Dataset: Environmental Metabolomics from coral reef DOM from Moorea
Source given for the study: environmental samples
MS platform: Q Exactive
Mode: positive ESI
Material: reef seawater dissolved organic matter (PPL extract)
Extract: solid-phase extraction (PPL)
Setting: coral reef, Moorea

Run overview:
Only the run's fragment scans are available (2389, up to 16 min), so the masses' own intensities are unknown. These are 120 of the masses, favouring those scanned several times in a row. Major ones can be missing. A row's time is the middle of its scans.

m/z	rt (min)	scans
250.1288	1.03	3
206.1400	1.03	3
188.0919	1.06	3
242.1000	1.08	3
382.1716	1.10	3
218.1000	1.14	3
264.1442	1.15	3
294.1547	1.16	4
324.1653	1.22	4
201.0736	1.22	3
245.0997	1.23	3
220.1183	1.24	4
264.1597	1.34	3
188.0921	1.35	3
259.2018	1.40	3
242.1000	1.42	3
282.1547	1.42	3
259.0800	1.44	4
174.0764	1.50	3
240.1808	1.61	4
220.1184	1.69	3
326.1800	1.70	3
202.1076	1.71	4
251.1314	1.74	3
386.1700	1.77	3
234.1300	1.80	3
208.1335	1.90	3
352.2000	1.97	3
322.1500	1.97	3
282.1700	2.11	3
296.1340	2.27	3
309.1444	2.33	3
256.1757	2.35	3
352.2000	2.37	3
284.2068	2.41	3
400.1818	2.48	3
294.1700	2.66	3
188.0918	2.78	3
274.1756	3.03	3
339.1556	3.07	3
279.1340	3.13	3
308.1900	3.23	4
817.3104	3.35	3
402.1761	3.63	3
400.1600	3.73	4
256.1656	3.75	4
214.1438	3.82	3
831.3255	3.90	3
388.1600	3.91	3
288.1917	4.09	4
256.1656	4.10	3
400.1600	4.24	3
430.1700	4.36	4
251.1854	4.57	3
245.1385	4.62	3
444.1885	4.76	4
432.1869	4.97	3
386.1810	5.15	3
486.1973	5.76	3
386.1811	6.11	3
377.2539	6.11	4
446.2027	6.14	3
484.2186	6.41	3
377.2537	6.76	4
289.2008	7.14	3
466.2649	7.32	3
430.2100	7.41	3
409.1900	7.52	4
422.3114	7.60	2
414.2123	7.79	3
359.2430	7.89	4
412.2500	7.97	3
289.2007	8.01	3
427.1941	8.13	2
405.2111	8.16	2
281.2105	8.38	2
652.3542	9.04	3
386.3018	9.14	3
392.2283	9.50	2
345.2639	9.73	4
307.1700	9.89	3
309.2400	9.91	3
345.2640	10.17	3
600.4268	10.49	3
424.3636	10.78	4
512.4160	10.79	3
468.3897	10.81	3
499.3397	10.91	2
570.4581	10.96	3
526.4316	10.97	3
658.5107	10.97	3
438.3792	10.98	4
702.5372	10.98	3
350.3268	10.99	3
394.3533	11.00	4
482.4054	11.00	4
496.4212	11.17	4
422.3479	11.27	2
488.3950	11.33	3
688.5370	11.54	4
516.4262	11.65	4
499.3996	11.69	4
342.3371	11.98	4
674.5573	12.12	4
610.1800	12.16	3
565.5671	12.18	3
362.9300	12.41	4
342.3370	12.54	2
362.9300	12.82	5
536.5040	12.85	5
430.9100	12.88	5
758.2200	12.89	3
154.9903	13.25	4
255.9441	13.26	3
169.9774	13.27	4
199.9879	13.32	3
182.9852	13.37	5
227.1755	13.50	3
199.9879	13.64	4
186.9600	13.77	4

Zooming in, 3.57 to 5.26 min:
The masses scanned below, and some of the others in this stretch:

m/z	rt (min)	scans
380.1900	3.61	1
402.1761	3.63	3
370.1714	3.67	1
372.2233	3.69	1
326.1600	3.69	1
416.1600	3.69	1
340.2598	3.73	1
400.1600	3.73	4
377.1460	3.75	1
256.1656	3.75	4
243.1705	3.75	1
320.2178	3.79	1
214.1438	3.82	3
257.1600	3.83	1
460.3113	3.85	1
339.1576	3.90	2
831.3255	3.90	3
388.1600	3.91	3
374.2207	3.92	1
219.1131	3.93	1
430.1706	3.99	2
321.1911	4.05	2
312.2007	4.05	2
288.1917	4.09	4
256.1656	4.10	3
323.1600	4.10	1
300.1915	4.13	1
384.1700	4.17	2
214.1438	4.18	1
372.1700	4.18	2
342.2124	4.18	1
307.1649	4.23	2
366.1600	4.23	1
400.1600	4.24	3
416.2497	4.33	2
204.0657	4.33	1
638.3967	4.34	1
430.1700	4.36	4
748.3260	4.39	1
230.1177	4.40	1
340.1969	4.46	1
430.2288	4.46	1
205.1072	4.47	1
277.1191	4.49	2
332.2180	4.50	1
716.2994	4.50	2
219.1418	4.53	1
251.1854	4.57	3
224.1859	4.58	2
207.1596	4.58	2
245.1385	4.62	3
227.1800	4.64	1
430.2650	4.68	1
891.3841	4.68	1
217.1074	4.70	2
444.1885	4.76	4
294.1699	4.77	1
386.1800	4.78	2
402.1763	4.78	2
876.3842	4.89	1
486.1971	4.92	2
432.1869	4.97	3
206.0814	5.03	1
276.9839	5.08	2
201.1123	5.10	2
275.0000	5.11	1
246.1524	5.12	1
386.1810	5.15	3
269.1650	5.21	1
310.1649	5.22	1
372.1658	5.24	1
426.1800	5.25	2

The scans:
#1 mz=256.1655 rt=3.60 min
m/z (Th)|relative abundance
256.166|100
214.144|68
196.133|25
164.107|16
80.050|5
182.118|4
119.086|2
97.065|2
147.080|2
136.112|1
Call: C12H22N3O3+; most likely C12H21N3O3 as [M+H]+. No structure assigned.
Fragment ions:
  256.166: precursor
  214.144: C11H20NO3+ (CH2N2 lost)
  196.133: C11H18NO2+ (CH4N2O lost)
  182.118: C10H16NO2+ (C2H6N2O lost)
  164.107: C10H14NO+ (C2H8N2O2 lost)
  80.050: C5H6N+

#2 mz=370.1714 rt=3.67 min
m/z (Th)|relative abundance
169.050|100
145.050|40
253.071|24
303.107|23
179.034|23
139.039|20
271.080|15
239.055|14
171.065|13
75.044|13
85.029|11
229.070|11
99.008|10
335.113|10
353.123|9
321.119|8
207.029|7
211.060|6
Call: C14H28NO10+; most likely C14H24O10 as [M+NH4]+. No structure assigned.
Fragment ions:
  321.119: C13H21O9+
  303.107: C13H19O8+
  253.071: C12H13O6+
  239.055: C11H11O6+
  179.034: C9H7O4+
  171.065: C8H11O4+
  169.050: C8H9O4+
  145.050: C6H9O4+
  139.039: C7H7O3+
  99.008: C4H3O3+
  85.029: C4H5O2+
  75.044: C3H7O2+

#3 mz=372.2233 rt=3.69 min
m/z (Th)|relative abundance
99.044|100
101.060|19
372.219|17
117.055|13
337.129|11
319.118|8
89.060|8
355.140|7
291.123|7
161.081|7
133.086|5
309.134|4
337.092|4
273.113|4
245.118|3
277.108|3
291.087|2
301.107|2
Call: C15H34NO9+; most likely C15H30O9 as [M+NH4]+. No structure assigned. Class: Carboxylic acids and derivatives.
Fragment ions:
  372.219: precursor
  161.081: C7H13O4+
  133.086: C6H13O3+
  117.055: C5H9O3+
  101.060: C5H9O2+
  99.044: C5H7O2+
  89.060: C4H9O2+

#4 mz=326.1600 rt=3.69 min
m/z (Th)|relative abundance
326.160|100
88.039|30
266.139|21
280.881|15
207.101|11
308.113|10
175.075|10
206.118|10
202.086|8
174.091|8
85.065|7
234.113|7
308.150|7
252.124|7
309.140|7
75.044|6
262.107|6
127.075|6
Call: Composition C16H24NO6+; not identified further.
Fragment ions:
  326.160: precursor
  308.150: C16H22NO5+ (H2O lost)
  266.139: C14H20NO4+ (C2H4O2 lost)
  252.124: C13H18NO4+ (C3H6O2 lost)
  234.113: C13H16NO3+ (C3H8O3 lost)
  207.101: C12H15O3+
  206.118: C12H16NO2+
  175.075: C11H11O2+
  174.091: C11H12NO+
  127.075: C7H11O2+
  88.039: C3H6NO2+
  85.065: C5H9O+
  75.044: C3H7O2+

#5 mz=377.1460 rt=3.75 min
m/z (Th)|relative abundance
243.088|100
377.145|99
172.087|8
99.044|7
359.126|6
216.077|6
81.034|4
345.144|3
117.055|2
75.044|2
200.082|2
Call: Formula C17H20N4O6, ion [M+H]+. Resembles Riboflavin (O=c1[nH]c(=O)nc2n(CC(O)C(O)C(O)CO)c3cc(C)c(C)cc3nc1-2) but not peak for peak; possibly an isomer. Belongs to Organoheterocyclic compounds > Pteridines and derivatives.
Fragment ions:
  377.145: precursor
  243.088: C12H11N4O2+
  216.077: C11H10N3O2+
  200.082: C11H10N3O+
  172.087: C10H10N3+
  117.055: C5H9O3+
  99.044: C5H7O2+
  81.034: C5H5O+
  75.044: C3H7O2+

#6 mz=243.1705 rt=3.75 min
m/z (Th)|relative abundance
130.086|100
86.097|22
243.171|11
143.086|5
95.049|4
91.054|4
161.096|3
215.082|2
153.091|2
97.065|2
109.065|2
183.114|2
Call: C12H23N2O3+; most likely C12H22N2O3 as [M+H]+. No structure assigned. Class: Carboxylic acids and derivatives.
Fragment ions:
  243.171: precursor
  143.086: C11H11+
  130.086: C6H12NO2+
  95.049: C6H7O+
  86.097: C5H12N+

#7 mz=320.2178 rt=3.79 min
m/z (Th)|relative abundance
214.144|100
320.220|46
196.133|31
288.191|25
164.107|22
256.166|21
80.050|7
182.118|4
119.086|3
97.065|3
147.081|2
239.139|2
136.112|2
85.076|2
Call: Losses from the precursor: CH4O to 288.191. Small ions: 80.050 C5H6N+. Candidate ion formulas, none certain: C14H30N3O5+ 0.25. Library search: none.

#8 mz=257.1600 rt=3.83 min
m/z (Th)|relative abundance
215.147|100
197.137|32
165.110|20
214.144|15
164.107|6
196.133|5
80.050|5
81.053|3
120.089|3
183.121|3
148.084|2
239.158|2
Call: Small ions: 80.050 C5H6N+. No formula scored well. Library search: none.

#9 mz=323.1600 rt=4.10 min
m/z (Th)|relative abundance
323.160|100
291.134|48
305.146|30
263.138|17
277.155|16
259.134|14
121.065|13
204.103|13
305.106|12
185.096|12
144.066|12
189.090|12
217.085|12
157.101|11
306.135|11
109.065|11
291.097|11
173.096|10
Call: Composition C16H23N2O5+; not identified further.
Fragment ions:
  323.160: precursor
  291.134: C15H19N2O4+ (CH4O lost)
  277.155: C15H21N2O3+ (CH2O2 lost)
  263.138: C14H19N2O3+ (C2H4O2 lost)
  204.103: C12H14NO2+
  189.090: C12H13O2+
  185.096: C13H13O+
  173.096: C12H13O+
  157.101: C12H13+
  144.066: C6H10NO3+
  121.065: C8H9O+
  109.065: C7H9O+

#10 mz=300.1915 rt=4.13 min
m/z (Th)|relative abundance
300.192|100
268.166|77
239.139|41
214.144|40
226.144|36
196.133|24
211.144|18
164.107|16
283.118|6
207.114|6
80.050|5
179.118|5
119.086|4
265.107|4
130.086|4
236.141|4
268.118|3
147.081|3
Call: Losses from the precursor: CH4O to 268.166. Small ions: 164.107 C10H14NO+, 130.086 C6H12NO2+, 119.086 C9H11+, 80.050 C5H6N+. Candidate ion formulas, none certain: C14H26N3O4+ 0.11. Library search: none.

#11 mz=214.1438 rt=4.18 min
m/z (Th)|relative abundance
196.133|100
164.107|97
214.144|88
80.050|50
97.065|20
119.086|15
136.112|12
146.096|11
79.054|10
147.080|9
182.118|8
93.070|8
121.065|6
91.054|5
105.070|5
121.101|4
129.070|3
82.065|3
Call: Composition C11H20NO3+; not identified further.
Fragment ions:
  214.144: precursor
  196.133: C11H18NO2+ (H2O lost)
  182.118: C10H16NO2+ (CH4O lost)
  164.107: C10H14NO+
  147.080: C10H11O+
  146.096: C10H12N+
  136.112: C9H14N+ (C2H6O3 lost)
  121.101: C9H13+ (C2H7NO3 lost)
  121.065: C8H9O+
  119.086: C9H11+
  105.070: C8H9+
  97.065: C6H9O+
  93.070: C7H9+
  91.054: C7H7+
  80.050: C5H6N+
  79.054: C6H7+

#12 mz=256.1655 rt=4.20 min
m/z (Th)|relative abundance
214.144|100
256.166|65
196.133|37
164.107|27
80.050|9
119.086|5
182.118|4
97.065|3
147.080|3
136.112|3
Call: Composition C12H22N3O3+; not identified further.
Fragment ions:
  256.166: precursor
  214.144: C11H20NO3+ (CH2N2 lost)
  196.133: C11H18NO2+ (CH4N2O lost)
  164.107: C10H14NO+ (C2H8N2O2 lost)
  119.086: C9H11+
  80.050: C5H6N+

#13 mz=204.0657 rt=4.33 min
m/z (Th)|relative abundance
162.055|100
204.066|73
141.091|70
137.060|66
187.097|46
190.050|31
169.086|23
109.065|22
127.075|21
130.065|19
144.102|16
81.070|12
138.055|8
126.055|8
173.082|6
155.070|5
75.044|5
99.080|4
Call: C11H10NO3+; most likely C11H9NO3 as [M+H]+. No structure assigned.
Fragment ions:
  204.066: precursor
  190.050: C10H8NO3+ (CH2 lost)
  162.055: C9H8NO2+ (C2H2O lost)
  138.055: C7H8NO2+ (C4H2O lost)
  137.060: C8H9O2+ (C3HNO lost)
  130.065: C9H8N+ (C2H2O3 lost)
Chance of each structure for C11H9NO3 [M+H]+:
  Indole-3-pyrubate, O=C(O)C(=O)Cc1c[nH]c2ccccc12 0.07
  methyl 4-oxo-1H-quinoline-2-carboxylate, COC(=O)c1cc(=O)c2ccccc2[nH]1 0.04
  none of these 0.89

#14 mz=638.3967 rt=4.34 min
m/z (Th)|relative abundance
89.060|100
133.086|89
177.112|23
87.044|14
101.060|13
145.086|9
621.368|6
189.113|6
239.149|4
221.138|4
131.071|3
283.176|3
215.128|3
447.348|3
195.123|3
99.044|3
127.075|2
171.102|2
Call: C27H60NO15+; most likely C27H56O15 as [M+NH4]+. No structure assigned. Class: Glycerolipids.
Fragment ions:
  621.368: C27H57O15+ (NH3 lost)
  189.113: C9H17O4+
  177.112: C8H17O4+
  145.086: C7H13O3+
  133.086: C6H13O3+
  101.060: C5H9O2+
  89.060: C4H9O2+
  87.044: C4H7O2+
Chance of each structure for C27H56O15 [M+NH4]+:
  OCCOCCOCCOCCOCCOCCOCCOCCOCCOCCOCCOCOCCOCCO 0.11
  OCCOCCOCCOCCOCCOCCOCC(O)COCCOCCOCCOCCOCCOCCO (in silico) 0.10
  none of these 0.79

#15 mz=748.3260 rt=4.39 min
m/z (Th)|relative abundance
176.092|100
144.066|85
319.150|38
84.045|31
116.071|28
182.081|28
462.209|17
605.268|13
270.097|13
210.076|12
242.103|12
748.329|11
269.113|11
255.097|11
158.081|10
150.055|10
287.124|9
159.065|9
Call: Small ions: 159.065 C7H11O4+, 158.081 C7H12NO3+, 144.066 C6H10NO3+, 116.071 C5H10NO2+, 84.045 C4H6NO+. No formula scored well. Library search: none.

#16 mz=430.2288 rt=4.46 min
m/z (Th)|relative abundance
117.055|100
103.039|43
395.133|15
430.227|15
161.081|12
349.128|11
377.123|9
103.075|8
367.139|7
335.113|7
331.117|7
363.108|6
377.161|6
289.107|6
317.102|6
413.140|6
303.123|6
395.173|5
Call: C17H36NO11+; most likely C17H32O11 as [M+NH4]+. No structure assigned. Class: Carboxylic acids and derivatives.
Fragment ions:
  430.227: precursor
  161.081: C7H13O4+
  117.055: C5H9O3+
  103.075: C5H11O2+
  103.039: C4H7O3+
Chance of each structure for C17H32O11 [M+NH4]+:
  COC(=O)COCCOCCOCCOCCOCCOCCOCC(=O)O 0.44
  none of these 0.56

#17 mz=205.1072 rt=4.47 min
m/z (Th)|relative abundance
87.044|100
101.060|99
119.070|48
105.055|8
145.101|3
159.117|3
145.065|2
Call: C9H17O5+; most likely C9H16O5 as [M+H]+. No structure assigned.
Fragment ions:
  119.070: C5H11O3+ (C4H6O2 lost)
  105.055: C4H9O3+
  101.060: C5H9O2+
  87.044: C4H7O2+

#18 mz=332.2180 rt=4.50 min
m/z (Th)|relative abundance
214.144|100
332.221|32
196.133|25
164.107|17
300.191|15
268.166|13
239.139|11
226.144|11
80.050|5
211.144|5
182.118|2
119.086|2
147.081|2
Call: Losses from the precursor: CH4O to 300.191. Small ions: 164.107 C10H14NO+, 80.050 C5H6N+. Candidate ion formulas, none certain: C15H30N3O5+ 0.42. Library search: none.

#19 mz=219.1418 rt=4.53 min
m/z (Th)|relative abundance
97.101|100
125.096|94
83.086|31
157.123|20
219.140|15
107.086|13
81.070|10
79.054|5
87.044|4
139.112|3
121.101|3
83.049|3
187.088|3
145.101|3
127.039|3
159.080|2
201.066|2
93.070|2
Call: Ion formula probably C11H23O2S+.
Fragment ions:
  219.140: precursor
  157.123: C9H17O2+ (C2H6S lost)
  125.096: C8H13O+
  107.086: C8H11+
  97.101: C7H13+
  87.044: C4H7O2+
  83.086: C6H11+
  81.070: C6H9+
  79.054: C6H7+

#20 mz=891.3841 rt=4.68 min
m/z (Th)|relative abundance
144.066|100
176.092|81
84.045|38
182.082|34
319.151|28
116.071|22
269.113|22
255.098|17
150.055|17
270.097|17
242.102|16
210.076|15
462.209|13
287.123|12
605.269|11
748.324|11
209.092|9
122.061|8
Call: Small ions: 144.066 C6H10NO3+, 122.061 C7H8NO+, 116.071 C5H10NO2+, 84.045 C4H6NO+. No formula scored well. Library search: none.

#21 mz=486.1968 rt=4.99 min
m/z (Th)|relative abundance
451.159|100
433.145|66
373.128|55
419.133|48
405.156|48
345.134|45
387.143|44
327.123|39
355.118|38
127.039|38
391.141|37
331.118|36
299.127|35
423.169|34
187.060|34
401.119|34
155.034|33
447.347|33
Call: C22H32NO11+; most likely C22H28O11 as [M+NH4]+. No structure assigned.
Fragment ions:
  451.159: C22H27O10+ (H2O + NH3 lost)
  419.133: C21H23O9+
  405.156: C21H25O8+
  387.143: C21H23O7+
  373.128: C20H21O7+
  355.118: C20H19O6+
  345.134: C19H21O6+
  327.123: C19H19O5+
  187.060: C8H11O5+
  155.034: C7H7O4+
  127.039: C6H7O3+

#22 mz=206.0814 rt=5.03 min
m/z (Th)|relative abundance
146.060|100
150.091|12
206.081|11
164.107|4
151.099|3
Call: C11H12NO3+; most likely C11H11NO3 as [M+H]+. No structure assigned.
Fragment ions:
  206.081: precursor
  150.091: C9H12NO+ (C2O2 lost)
  146.060: C9H8NO+ (C2H4O2 lost)

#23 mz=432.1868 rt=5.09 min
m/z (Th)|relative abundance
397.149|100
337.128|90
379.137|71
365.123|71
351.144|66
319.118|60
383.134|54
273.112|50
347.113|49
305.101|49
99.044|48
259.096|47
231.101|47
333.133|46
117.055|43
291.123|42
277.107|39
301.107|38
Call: C19H30NO10+; most likely C19H26O10 as [M+NH4]+. No structure assigned.
Fragment ions:
  397.149: C19H25O9+ (H2O + NH3 lost)
  383.134: C18H23O9+
  365.123: C18H21O8+
  351.144: C18H23O7+
  347.113: C18H19O7+
  337.128: C17H21O7+
  333.133: C18H21O6+
  319.118: C17H19O6+
  305.101: C16H17O6+
  301.107: C17H17O5+
  291.123: C16H19O5+
  273.112: C16H17O4+
  231.101: C14H15O3+
  117.055: C5H9O3+
  99.044: C5H7O2+

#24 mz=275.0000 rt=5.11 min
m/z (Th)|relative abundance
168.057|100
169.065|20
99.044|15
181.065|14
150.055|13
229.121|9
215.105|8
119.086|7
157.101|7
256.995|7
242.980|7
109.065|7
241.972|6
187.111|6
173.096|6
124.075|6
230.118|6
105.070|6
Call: No formula scored well. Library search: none.

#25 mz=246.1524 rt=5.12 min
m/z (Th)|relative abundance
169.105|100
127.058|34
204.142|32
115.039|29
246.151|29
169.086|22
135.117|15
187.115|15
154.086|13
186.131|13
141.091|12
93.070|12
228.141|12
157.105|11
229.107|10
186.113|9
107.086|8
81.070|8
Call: C12H24NO2S+; most likely C12H23NO2S as [M+H]+. No structure assigned.
Fragment ions:
  246.151: precursor
  228.141: C12H22NOS+ (H2O lost)
  204.142: C10H22NOS+ (C2H2O lost)
  187.115: C10H19OS+ (C2H5NO lost)
  186.131: C10H20NS+ (C2H4O2 lost)
  169.105: C10H17S+ (C2H7NO2 lost)
  157.105: C9H17S+ (C3H7NO2 lost)
  154.086: C8H12NO2+
  141.091: C8H13O2+
  135.117: C10H15+
  127.058: C7H11S+
  107.086: C8H11+
  93.070: C7H9+
  81.070: C6H9+

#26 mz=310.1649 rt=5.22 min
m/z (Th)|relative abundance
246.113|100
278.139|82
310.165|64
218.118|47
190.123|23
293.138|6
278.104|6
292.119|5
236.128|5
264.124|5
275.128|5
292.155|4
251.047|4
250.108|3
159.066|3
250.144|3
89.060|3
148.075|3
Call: Composition C16H24NO5+; not identified further.
Fragment ions:
  310.165: precursor
  293.138: C16H21O5+ (NH3 lost)
  292.155: C16H22NO4+ (H2O lost)
  278.139: C15H20NO4+ (CH4O lost)
  275.128: C16H19O4+ (H2O + NH3 lost)
  264.124: C14H18NO4+ (C2H6O lost)
  246.113: C14H16NO3+
  236.128: C13H18NO3+ (C3H6O2 lost)
  218.118: C13H16NO2+ (C3H8O3 lost)
  190.123: C12H16NO+

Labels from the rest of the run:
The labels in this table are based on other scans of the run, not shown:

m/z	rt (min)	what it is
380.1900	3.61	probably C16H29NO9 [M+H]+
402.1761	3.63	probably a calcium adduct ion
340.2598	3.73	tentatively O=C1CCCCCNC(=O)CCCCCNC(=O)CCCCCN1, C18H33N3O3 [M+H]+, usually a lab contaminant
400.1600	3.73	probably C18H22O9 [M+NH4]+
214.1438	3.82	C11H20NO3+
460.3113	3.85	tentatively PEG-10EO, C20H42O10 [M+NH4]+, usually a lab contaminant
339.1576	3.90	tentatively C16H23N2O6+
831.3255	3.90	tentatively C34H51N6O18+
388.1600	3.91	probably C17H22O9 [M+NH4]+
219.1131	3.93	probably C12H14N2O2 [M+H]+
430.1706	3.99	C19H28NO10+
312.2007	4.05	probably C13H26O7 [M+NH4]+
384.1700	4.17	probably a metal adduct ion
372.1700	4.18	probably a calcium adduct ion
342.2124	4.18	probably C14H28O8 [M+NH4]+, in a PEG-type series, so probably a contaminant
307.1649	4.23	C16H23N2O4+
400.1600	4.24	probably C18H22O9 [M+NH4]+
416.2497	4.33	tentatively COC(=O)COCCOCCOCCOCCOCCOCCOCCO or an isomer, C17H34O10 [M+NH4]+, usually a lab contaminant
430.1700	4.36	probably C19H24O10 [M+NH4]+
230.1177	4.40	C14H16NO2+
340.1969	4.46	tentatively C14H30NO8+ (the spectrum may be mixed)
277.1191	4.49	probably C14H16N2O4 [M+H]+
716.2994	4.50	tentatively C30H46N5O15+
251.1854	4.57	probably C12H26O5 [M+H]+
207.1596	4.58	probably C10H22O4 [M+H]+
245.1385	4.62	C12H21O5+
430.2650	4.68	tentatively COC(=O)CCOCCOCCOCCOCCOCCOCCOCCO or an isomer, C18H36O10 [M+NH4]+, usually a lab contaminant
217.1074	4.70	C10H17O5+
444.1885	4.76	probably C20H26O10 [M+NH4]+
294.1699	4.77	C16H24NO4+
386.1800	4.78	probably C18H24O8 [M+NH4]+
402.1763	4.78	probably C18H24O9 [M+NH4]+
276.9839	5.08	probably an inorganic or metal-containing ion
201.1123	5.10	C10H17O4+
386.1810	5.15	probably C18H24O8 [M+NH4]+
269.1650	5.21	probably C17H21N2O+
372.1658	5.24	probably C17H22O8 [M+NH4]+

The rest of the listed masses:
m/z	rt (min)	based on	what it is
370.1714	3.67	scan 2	probably C14H24O10 [M+NH4]+
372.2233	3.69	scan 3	probably C15H30O9 [M+NH4]+, in a PEG-type series, so probably a contaminant
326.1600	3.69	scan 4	C16H24NO6+
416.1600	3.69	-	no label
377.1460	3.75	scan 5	tentatively Riboflavin or an isomer, C17H20N4O6 [M+H]+
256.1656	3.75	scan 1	probably C12H21N3O3 [M+H]+
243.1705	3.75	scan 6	probably C12H22N2O3 [M+H]+
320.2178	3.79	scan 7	no label
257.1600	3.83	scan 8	no label
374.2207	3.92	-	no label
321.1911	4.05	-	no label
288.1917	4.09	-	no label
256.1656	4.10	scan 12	C12H22N3O3+
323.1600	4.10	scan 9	C16H23N2O5+
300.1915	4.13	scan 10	no label
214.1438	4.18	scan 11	C11H20NO3+
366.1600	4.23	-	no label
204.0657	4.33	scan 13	probably C11H9NO3 [M+H]+
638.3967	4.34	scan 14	probably C27H56O15 [M+NH4]+
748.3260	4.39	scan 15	no label
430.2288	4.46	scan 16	probably C17H32O11 [M+NH4]+
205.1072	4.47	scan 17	probably C9H16O5 [M+H]+
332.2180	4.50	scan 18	no label
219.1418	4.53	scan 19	tentatively C11H23O2S+
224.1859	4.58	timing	probably [M+NH4]+ of the molecule that gives 207.1596 (C10H22O4)
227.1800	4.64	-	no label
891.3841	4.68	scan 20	no label
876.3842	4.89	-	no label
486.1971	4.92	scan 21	probably C22H28O11 [M+NH4]+
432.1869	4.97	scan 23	probably C19H26O10 [M+NH4]+
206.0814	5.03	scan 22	probably C11H11NO3 [M+H]+
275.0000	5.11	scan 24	no label
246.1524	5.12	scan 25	probably C12H23NO2S [M+H]+
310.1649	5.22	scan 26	C16H24NO5+
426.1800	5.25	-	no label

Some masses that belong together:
- At 4.58 min, 2 masses probably come from one molecule, C10H22O4: 207.1596 [M+H]+ and 224.1859 [M+NH4]+.